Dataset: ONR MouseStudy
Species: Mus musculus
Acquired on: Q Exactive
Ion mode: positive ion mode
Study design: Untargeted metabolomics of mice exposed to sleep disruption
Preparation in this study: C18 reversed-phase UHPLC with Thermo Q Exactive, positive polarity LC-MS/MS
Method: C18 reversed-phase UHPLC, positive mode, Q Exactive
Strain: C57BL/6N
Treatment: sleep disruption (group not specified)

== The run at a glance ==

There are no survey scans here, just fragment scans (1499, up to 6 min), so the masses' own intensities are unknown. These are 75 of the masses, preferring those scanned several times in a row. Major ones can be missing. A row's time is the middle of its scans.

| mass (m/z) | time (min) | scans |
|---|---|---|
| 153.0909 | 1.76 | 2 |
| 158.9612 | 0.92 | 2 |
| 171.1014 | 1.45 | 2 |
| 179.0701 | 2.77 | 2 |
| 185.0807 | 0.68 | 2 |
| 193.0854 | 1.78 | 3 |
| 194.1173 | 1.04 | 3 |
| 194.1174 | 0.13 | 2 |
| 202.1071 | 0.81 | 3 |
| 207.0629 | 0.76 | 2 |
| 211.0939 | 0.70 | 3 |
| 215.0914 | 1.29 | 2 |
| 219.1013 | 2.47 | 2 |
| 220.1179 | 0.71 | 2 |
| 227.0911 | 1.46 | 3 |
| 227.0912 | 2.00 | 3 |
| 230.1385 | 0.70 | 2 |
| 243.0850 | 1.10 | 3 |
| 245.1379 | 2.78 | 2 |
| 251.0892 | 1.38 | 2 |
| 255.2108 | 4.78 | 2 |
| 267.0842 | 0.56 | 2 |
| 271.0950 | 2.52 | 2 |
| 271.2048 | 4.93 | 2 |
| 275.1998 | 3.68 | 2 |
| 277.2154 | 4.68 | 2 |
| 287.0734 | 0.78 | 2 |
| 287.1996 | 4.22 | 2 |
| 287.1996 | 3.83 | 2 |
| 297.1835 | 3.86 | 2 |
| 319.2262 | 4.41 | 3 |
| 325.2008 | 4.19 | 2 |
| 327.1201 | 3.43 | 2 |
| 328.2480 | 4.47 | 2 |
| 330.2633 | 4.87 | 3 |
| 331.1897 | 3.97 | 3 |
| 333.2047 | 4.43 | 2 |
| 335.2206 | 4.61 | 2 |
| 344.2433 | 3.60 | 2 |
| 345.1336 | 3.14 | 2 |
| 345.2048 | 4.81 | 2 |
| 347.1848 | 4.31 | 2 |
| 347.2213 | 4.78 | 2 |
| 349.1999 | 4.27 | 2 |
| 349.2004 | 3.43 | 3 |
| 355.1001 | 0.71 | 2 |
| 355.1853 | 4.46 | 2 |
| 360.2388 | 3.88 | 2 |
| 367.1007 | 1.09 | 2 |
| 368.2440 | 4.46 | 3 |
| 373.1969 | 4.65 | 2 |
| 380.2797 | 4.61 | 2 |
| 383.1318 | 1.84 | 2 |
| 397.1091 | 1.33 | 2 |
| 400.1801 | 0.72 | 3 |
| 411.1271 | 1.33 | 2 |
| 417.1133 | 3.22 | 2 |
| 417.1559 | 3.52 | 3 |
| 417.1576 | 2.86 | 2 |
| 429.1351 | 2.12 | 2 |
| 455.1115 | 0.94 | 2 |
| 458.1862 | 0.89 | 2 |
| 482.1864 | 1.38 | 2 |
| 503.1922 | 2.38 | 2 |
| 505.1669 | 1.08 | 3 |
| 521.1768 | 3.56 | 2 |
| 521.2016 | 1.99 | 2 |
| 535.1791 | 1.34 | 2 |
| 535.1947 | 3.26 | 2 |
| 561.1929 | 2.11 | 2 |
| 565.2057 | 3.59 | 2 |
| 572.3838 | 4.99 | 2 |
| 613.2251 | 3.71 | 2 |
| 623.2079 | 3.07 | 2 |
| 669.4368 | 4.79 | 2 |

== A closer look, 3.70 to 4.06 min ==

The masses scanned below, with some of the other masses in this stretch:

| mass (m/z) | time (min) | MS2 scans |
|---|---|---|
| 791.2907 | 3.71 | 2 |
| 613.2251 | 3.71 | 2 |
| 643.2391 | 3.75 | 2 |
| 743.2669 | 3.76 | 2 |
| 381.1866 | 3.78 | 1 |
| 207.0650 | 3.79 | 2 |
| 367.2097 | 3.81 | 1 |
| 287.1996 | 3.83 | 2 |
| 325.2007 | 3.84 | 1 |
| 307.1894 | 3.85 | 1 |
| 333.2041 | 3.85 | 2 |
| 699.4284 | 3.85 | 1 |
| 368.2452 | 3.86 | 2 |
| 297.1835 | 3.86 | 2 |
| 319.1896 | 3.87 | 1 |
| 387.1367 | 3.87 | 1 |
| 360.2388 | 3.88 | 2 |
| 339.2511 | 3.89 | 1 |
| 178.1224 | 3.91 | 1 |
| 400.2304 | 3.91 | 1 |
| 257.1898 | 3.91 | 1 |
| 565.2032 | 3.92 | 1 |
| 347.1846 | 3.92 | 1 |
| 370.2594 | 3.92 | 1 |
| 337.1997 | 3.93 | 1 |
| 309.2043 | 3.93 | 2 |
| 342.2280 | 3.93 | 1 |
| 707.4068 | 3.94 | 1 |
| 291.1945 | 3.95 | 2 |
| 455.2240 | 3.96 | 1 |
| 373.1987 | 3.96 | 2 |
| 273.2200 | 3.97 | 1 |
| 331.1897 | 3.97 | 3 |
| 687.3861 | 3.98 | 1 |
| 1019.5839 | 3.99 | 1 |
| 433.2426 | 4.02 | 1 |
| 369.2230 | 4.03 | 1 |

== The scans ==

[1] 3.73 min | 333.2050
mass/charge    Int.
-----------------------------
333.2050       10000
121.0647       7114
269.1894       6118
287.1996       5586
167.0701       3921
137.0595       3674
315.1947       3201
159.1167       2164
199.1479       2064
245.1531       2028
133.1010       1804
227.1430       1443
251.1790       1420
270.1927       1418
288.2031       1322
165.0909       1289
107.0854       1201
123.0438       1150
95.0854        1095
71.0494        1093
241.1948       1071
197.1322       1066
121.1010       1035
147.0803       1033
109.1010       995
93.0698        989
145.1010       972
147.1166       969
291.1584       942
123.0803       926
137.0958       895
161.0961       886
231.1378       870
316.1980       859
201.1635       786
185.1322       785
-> Composition C20H29O4+; not identified further.
Peak formulas, by exact mass:
  71.0494 C4H7O+
  93.0698 C7H9+
  95.0854 C7H11+
  107.0854 C8H11+
  109.1010 C8H13+
  121.1010 C9H13+
  123.0438 C7H7O2+
  123.0803 C8H11O+
  133.1010 C10H13+
  137.0958 C9H13O+
  145.1010 C11H13+
  147.0803 C10H11O+
  147.1166 C11H15+
  159.1167 C12H15+
  161.0961 C11H13O+
  165.0909 C10H13O2+
  167.0701 C9H11O3+
  185.1322 C14H17+
  197.1322 C15H17+
  199.1479 C15H19+
  201.1635 C15H21+
  227.1430 C16H19O+
  231.1378 C15H19O2+
  241.1948 C18H25+ loss of C2H4O4
  245.1531 C16H21O2+ loss of C4H8O2
  251.1790 C19H23+
  269.1894 C19H25O+ loss of CH2O2 + H2O
  287.1996 C19H27O2+ loss of CH2O2
  291.1584 C17H23O4+ loss of C3H6
  315.1947 C20H27O3+ loss of H2O
  333.2050 precursor

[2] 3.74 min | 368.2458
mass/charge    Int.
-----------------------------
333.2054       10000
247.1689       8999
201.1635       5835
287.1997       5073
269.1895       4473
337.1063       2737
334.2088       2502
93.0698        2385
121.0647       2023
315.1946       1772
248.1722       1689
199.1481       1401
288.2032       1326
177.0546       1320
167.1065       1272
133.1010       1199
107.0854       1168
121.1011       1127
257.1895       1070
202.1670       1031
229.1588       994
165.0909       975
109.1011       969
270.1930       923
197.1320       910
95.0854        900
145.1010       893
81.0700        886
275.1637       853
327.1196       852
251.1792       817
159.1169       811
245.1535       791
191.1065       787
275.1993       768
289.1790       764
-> Fragments with one fitting formula: 159.1169 C12H15+, 145.1010 C11H13+, 133.1010 C10H13+, 121.1011 C9H13+, 109.1011 C8H13+, 107.0854 C8H11+, 95.0854 C7H11+, 93.0698 C7H9+, 81.0700 C6H9+.

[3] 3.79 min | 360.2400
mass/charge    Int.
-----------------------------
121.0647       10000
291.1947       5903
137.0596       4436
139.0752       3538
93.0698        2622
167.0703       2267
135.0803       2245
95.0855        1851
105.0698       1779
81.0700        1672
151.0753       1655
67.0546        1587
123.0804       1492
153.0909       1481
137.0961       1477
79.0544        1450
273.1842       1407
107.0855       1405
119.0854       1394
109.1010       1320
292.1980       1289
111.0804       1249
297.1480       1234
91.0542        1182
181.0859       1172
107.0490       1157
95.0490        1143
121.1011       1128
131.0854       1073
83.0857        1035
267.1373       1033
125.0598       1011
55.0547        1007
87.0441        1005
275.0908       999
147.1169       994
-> Likely formula C18H30O6 ([M+NH4]+, ion C18H34NO6+).
Peak formulas, by exact mass:
  55.0547 C4H7+
  67.0546 C5H7+
  79.0544 C6H7+
  81.0700 C6H9+
  83.0857 C6H11+
  87.0441 C4H7O2+
  91.0542 C7H7+
  93.0698 C7H9+
  95.0490 C6H7O+
  95.0855 C7H11+
  105.0698 C8H9+
  107.0490 C7H7O+
  107.0855 C8H11+
  109.1010 C8H13+
  111.0804 C7H11O+
  119.0854 C9H11+
  121.1011 C9H13+
  123.0804 C8H11O+
  125.0598 C7H9O2+
  131.0854 C10H11+
  135.0803 C9H11O+
  137.0961 C9H13O+
  139.0752 C8H11O2+
  147.1169 C11H15+
  151.0753 C9H11O2+
  153.0909 C9H13O2+
  167.0703 C9H11O3+
  181.0859 C10H13O3+

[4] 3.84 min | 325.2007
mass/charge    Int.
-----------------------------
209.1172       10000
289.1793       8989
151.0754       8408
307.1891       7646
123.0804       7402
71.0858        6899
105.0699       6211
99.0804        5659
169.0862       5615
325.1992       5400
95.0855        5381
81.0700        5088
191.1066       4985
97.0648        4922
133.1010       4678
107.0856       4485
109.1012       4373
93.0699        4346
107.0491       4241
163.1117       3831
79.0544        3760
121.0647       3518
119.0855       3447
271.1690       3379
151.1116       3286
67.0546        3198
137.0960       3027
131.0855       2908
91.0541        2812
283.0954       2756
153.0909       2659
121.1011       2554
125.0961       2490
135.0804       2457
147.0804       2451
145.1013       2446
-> Likely formula C18H28O5 ([M+H]+, ion C18H29O5+).
Peak formulas, by exact mass:
  67.0546 C5H7+
  71.0858 C5H11+
  79.0544 C6H7+
  81.0700 C6H9+
  91.0541 C7H7+
  93.0699 C7H9+
  95.0855 C7H11+
  97.0648 C6H9O+
  99.0804 C6H11O+
  105.0699 C8H9+
  107.0491 C7H7O+
  107.0856 C8H11+
  109.1012 C8H13+
  119.0855 C9H11+
  121.1011 C9H13+
  123.0804 C8H11O+
  125.0961 C8H13O+
  131.0855 C10H11+
  133.1010 C10H13+
  135.0804 C9H11O+
  137.0960 C9H13O+
  145.1013 C11H13+
  147.0804 C10H11O+
  151.0754 C9H11O2+
  151.1116 C10H15O+
  153.0909 C9H13O2+
  163.1117 C11H15O+
  169.0862 C9H13O3+
  191.1066 C12H15O2+
  209.1172 C12H17O3+
  271.1690 C18H23O2+ loss of 3 H2O
  289.1793 C18H25O3+ loss of 2 H2O
  307.1891 C18H27O4+ loss of H2O
  325.1992 precursor

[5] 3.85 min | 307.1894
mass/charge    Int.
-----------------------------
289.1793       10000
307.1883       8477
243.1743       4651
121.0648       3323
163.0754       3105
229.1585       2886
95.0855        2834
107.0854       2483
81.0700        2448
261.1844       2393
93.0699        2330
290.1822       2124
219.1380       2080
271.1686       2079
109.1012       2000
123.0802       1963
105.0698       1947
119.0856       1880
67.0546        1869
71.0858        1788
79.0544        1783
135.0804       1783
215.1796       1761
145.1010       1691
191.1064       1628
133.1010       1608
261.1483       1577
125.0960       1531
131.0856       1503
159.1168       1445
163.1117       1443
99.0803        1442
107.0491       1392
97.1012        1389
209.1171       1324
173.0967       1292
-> Elutes with scan 4, and together they fit one molecule, C18H28O5, as [M+H]+ there and [M+H-H2O]+ here. The ion is then C18H27O4+.
Peak formulas, by exact mass:
  67.0546 C5H7+
  79.0544 C6H7+
  81.0700 C6H9+
  93.0699 C7H9+
  95.0855 C7H11+
  105.0698 C8H9+
  107.0854 C8H11+
  109.1012 C8H13+
  119.0856 C9H11+
  123.0802 C8H11O+
  131.0856 C10H11+
  133.1010 C10H13+
  135.0804 C9H11O+
  145.1010 C11H13+
  159.1168 C12H15+
  163.1117 C11H15O+
  173.0967 C12H13O+
  191.1064 C12H15O2+
  215.1796 C16H23+ loss of C2H4O4
  219.1380 C14H19O2+ loss of C4H8O2
  229.1585 C16H21O+ loss of C2H6O3
  243.1743 C17H23O+ loss of CH2O2 + H2O
  261.1844 C17H25O2+ loss of CH2O2
  271.1686 C18H23O2+ loss of 2 H2O
  289.1793 C18H25O3+ loss of H2O
  307.1883 precursor

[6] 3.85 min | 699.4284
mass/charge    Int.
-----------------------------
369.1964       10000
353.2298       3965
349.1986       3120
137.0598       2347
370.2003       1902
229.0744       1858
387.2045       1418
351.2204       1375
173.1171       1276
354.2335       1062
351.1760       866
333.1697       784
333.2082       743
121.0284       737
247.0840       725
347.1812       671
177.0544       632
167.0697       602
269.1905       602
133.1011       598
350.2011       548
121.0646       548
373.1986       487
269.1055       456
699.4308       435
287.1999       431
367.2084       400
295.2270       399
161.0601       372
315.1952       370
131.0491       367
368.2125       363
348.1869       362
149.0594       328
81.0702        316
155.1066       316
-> Fragments with one fitting formula: 133.1011 C10H13+. Ranked ion formulas (unconfirmed): C42H56FN4O4+ 0.13.

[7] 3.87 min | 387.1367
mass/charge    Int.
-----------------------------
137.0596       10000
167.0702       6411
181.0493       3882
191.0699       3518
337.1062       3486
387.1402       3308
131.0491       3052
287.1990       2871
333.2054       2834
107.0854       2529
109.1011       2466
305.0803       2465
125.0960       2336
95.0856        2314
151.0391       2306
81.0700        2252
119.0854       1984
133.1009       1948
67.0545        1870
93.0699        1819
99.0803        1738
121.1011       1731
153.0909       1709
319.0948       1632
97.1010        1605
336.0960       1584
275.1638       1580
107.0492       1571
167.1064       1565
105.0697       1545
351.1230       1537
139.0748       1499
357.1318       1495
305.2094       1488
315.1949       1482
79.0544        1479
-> Ranked ion formulas (unconfirmed): C20H23N2O4S+ 0.64; C14H24N2NaO9+ 0.17. Top candidate: [M+H]+ of C20H22N2O4S. Assuming C20H23N2O4S+: fragments: 191.0699 C11H11O3+, 181.0493 C9H9O4+, 167.1064 C10H15O2+, 167.0702 C9H11O3+, 153.0909 C9H13O2+, 151.0391 C8H7O3+, 139.0748 C8H11O2+, 133.1009 C10H13+, 131.0491 C9H7O+, 125.0960 C8H13O+, 121.1011 C9H13+, 119.0854 C9H11+, 109.1011 C8H13+, 107.0854 C8H11+, 107.0492 C7H7O+, 105.0697 C8H9+, 99.0803 C6H11O+, 97.1010 C7H13+, 95.0856 C7H11+, 93.0699 C7H9+, 81.0700 C6H9+, 79.0544 C6H7+, 67.0545 C5H7+.

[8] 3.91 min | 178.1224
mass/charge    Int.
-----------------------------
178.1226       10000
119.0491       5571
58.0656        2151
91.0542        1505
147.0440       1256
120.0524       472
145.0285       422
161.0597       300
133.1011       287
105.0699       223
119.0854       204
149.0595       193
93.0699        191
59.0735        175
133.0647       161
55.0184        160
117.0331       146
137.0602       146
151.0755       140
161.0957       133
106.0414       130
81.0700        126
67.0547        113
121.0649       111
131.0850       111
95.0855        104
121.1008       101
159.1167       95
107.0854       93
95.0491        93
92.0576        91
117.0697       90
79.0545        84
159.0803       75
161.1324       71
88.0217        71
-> Composition C11H16NO+; not identified further.
Possible structures for C11H16NO [M]+ (probability):
  (2-formylphenyl)methyl-trimethylazanium, C[N+](C)(C)Cc1ccccc1C=O 16%
  trimethyl(phenacyl)azanium, C[N+](C)(C)CC(=O)c1ccccc1 9%
  (3-formylphenyl)methyl-trimethylazanium, C[N+](C)(C)Cc1cccc(C=O)c1 6%
  something else 69%
Peak formulas, by exact mass:
  58.0656 C3H8N+
  91.0542 C7H7+ loss of C4H9NO
  105.0699 C8H9+ loss of C3H7NO
  119.0491 C8H7O+ loss of C3H9N
  133.1011 C10H13+ loss of CH3NO
  178.1226 precursor

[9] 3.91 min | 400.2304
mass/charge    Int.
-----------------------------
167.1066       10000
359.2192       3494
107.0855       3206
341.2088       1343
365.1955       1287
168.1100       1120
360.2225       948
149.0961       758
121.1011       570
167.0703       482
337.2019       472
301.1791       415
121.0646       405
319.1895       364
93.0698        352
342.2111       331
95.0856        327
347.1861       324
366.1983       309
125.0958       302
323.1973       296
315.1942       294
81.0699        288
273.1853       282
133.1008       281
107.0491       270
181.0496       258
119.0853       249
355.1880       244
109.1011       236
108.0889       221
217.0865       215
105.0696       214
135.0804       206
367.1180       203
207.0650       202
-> Likely formula C20H30O7 ([M+NH4]+, ion C20H34NO7+).
Peak formulas, by exact mass:
  107.0855 C8H11+
  121.1011 C9H13+
  149.0961 C10H13O+
  167.0703 C9H11O3+
  167.1066 C10H15O2+
  301.1791 C19H25O3+
  337.2019 C19H29O5+ loss of CH5NO2
  365.1955 C20H29O6+ loss of H2O + NH3

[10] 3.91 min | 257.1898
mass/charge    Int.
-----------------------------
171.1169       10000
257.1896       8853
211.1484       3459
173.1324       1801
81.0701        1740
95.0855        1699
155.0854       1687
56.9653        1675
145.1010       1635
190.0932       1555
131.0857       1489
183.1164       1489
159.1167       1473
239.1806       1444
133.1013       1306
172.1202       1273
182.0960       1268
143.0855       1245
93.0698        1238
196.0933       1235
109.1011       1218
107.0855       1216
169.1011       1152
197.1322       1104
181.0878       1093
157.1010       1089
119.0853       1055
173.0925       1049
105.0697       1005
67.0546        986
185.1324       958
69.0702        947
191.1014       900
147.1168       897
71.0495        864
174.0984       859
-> Composition C18H25O+; not identified further.
Peak formulas, by exact mass:
  67.0546 C5H7+
  69.0702 C5H9+
  71.0495 C4H7O+
  81.0701 C6H9+
  93.0698 C7H9+
  95.0855 C7H11+
  105.0697 C8H9+
  107.0855 C8H11+
  109.1011 C8H13+
  119.0853 C9H11+
  131.0857 C10H11+
  133.1013 C10H13+
  143.0855 C11H11+
  145.1010 C11H13+
  147.1168 C11H15+
  155.0854 C12H11+
  157.1010 C12H13+
  159.1167 C12H15+ loss of C6H10O
  169.1011 C13H13+ loss of C5H12O
  171.1169 C13H15+ loss of C5H10O
  173.1324 C13H17+ loss of C5H8O
  183.1164 C14H15+ loss of C4H10O
  185.1324 C14H17+ loss of C4H8O
  197.1322 C15H17+ loss of C3H8O
  211.1484 C16H19+ loss of C2H6O
  257.1896 precursor

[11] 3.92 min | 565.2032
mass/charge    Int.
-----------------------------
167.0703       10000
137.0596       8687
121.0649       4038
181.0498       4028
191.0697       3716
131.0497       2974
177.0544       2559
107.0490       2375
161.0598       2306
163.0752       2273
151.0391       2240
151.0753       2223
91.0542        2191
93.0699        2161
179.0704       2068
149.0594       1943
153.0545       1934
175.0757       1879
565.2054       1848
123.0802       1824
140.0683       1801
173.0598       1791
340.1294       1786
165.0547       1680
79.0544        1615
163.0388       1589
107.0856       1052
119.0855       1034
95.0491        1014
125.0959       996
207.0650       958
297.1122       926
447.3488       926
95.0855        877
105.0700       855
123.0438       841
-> Fragments with one fitting formula: 153.0545 C8H9O3+, 119.0855 C9H11+, 107.0856 C8H11+, 107.0490 C7H7O+, 105.0700 C8H9+, 95.0855 C7H11+, 95.0491 C6H7O+, 93.0699 C7H9+, 91.0542 C7H7+, 79.0544 C6H7+. Often a marker: 91.0542 (benzyl or tropylium); isomers are possible. Ranked ion formulas (unconfirmed): C26H33N2O12+ 0.21; C31H33O10+ 0.11; C29H34NaO10+ 0.10.

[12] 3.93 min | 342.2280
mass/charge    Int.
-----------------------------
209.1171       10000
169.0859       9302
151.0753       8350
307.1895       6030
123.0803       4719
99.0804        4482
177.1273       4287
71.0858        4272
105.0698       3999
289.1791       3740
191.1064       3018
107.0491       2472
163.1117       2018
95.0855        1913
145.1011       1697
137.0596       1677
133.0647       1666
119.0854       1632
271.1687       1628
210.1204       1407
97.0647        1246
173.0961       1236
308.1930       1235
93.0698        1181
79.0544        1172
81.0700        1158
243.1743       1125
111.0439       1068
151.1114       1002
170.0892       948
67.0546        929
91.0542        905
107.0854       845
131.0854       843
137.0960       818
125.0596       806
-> Likely formula C18H28O5 ([M+NH4]+, ion C18H32NO5+).
Peak formulas, by exact mass:
  67.0546 C5H7+
  71.0858 C5H11+
  79.0544 C6H7+
  81.0700 C6H9+
  91.0542 C7H7+
  93.0698 C7H9+
  95.0855 C7H11+
  97.0647 C6H9O+
  99.0804 C6H11O+
  105.0698 C8H9+
  107.0491 C7H7O+
  107.0854 C8H11+
  111.0439 C6H7O2+
  119.0854 C9H11+
  123.0803 C8H11O+
  125.0596 C7H9O2+
  131.0854 C10H11+
  133.0647 C9H9O+
  137.0960 C9H13O+
  145.1011 C11H13+
  151.0753 C9H11O2+
  151.1114 C10H15O+
  163.1117 C11H15O+
  169.0859 C9H13O3+
  173.0961 C12H13O+
  177.1273 C12H17O+
  209.1171 C12H17O3+
  243.1743 C17H23O+
  271.1687 C18H23O2+
  289.1791 C18H25O3+ loss of 2 H2O + NH3
  307.1895 C18H27O4+ loss of H2O + NH3

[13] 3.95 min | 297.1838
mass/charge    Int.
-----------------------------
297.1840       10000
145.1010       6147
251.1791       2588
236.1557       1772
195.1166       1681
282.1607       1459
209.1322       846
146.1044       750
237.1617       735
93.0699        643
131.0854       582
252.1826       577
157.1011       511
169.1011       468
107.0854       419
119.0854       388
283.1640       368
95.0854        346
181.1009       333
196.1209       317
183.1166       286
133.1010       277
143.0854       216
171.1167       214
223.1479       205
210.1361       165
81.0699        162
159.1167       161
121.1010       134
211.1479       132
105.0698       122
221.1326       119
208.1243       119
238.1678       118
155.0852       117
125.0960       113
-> Composition C20H25O2+; not identified further. Class: Prenol lipids.
Peak formulas, by exact mass:
  93.0699 C7H9+
  95.0854 C7H11+
  107.0854 C8H11+
  119.0854 C9H11+
  131.0854 C10H11+
  133.1010 C10H13+
  145.1010 C11H13+
  157.1011 C12H13+
  169.1011 C13H13+
  181.1009 C14H13+
  183.1166 C14H15+
  195.1166 C15H15+
  209.1322 C16H17+ loss of C4H8O2
  236.1557 C18H20+•
  251.1791 C19H23+ loss of CH2O2
  282.1607 C19H22O2+•
  297.1840 precursor

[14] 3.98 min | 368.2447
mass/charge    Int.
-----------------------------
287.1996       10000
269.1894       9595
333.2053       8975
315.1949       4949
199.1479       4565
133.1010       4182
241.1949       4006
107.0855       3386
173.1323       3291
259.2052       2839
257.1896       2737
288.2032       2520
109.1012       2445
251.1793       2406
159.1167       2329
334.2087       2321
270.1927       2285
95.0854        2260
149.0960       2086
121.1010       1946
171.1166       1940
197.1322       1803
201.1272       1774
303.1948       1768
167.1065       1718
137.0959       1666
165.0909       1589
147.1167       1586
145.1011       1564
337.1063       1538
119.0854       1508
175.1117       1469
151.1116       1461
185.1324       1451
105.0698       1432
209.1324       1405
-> Likely formula C20H30O5 ([M+NH4]+, ion C20H34NO5+).
Peak formulas, by exact mass:
  95.0854 C7H11+
  105.0698 C8H9+
  107.0855 C8H11+
  109.1012 C8H13+
  119.0854 C9H11+
  121.1010 C9H13+
  133.1010 C10H13+
  137.0959 C9H13O+
  145.1011 C11H13+
  147.1167 C11H15+
  149.0960 C10H13O+
  151.1116 C10H15O+
  159.1167 C12H15+
  165.0909 C10H13O2+
  167.1065 C10H15O2+
  171.1166 C13H15+
  173.1323 C13H17+
  175.1117 C12H15O+
  185.1324 C14H17+
  197.1322 C15H17+
  199.1479 C15H19+
  201.1272 C14H17O+
  241.1949 C18H25+
  251.1793 C19H23+
  257.1896 C18H25O+
  259.2052 C18H27O+
  269.1894 C19H25O+
  287.1996 C19H27O2+
  303.1948 C19H27O3+
  315.1949 C20H27O3+ loss of 2 H2O + NH3
  333.2053 C20H29O4+ loss of H2O + NH3

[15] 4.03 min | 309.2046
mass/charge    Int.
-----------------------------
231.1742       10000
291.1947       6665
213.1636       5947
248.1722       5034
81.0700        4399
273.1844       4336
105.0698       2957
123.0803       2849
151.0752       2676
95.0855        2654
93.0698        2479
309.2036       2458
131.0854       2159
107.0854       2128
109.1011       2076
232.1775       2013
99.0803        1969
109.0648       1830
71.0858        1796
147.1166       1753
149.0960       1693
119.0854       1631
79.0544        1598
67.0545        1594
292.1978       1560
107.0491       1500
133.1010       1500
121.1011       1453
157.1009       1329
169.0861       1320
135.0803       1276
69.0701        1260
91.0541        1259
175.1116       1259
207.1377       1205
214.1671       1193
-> Tentative composition C18H29O4+.
Peak formulas, by exact mass:
  67.0545 C5H7+
  69.0701 C5H9+
  71.0858 C5H11+
  79.0544 C6H7+
  81.0700 C6H9+
  91.0541 C7H7+
  93.0698 C7H9+
  95.0855 C7H11+
  99.0803 C6H11O+
  105.0698 C8H9+
  107.0491 C7H7O+
  107.0854 C8H11+
  109.0648 C7H9O+
  109.1011 C8H13+
  119.0854 C9H11+
  121.1011 C9H13+
  123.0803 C8H11O+
  131.0854 C10H11+
  133.1010 C10H13+
  135.0803 C9H11O+
  147.1166 C11H15+
  149.0960 C10H13O+
  151.0752 C9H11O2+
  157.1009 C12H13+
  169.0861 C9H13O3+
  175.1116 C12H15O+
  207.1377 C13H19O2+
  213.1636 C16H21+
  231.1742 C16H23O+ loss of C2H6O3
  273.1844 C18H25O2+ loss of 2 H2O
  291.1947 C18H27O3+ loss of H2O
  309.2036 precursor

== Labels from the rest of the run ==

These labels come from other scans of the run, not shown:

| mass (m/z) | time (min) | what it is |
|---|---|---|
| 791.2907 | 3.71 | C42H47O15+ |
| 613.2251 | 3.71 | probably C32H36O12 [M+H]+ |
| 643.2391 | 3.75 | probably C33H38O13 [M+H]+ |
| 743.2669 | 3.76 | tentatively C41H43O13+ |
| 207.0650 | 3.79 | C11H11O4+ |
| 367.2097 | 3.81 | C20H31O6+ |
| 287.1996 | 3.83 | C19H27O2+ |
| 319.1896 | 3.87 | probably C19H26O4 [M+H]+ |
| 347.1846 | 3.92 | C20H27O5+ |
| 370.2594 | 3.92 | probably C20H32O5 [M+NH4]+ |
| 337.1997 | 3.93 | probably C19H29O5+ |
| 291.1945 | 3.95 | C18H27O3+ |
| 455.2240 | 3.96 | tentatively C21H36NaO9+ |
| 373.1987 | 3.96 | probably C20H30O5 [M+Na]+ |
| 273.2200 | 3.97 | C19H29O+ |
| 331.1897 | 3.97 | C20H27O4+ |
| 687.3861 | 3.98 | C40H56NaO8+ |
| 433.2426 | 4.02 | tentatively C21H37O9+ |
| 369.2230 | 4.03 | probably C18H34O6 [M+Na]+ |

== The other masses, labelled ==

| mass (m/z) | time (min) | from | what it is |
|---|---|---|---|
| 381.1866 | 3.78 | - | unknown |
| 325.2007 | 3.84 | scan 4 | probably C18H28O5 [M+H]+ |
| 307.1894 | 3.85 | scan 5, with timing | probably [M+H-H2O]+ of the molecule that gives 325.2007 (C18H28O5) |
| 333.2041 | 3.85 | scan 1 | C20H29O4+ |
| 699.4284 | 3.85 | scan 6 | unknown |
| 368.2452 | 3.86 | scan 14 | probably C20H30O5 [M+NH4]+ |
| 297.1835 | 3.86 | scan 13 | C20H25O2+ |
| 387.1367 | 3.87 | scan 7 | unknown |
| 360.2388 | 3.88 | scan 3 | probably C18H30O6 [M+NH4]+ |
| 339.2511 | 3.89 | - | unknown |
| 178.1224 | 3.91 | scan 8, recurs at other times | C11H16NO+ (perhaps background, or a peak's tail) |
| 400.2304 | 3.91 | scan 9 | probably C20H30O7 [M+NH4]+ |
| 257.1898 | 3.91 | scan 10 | C18H25O+ |
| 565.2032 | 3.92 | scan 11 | unknown |
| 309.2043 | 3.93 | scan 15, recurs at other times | tentatively C18H29O4+ (perhaps background, or a peak's tail) |
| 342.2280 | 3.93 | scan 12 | probably C18H28O5 [M+NH4]+ |
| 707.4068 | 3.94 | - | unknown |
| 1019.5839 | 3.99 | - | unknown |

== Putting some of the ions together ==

- At 3.84 min, 2 masses probably come from one molecule, C18H28O5: 325.2007 [M+H]+ and 307.1894 [M+H-H2O]+.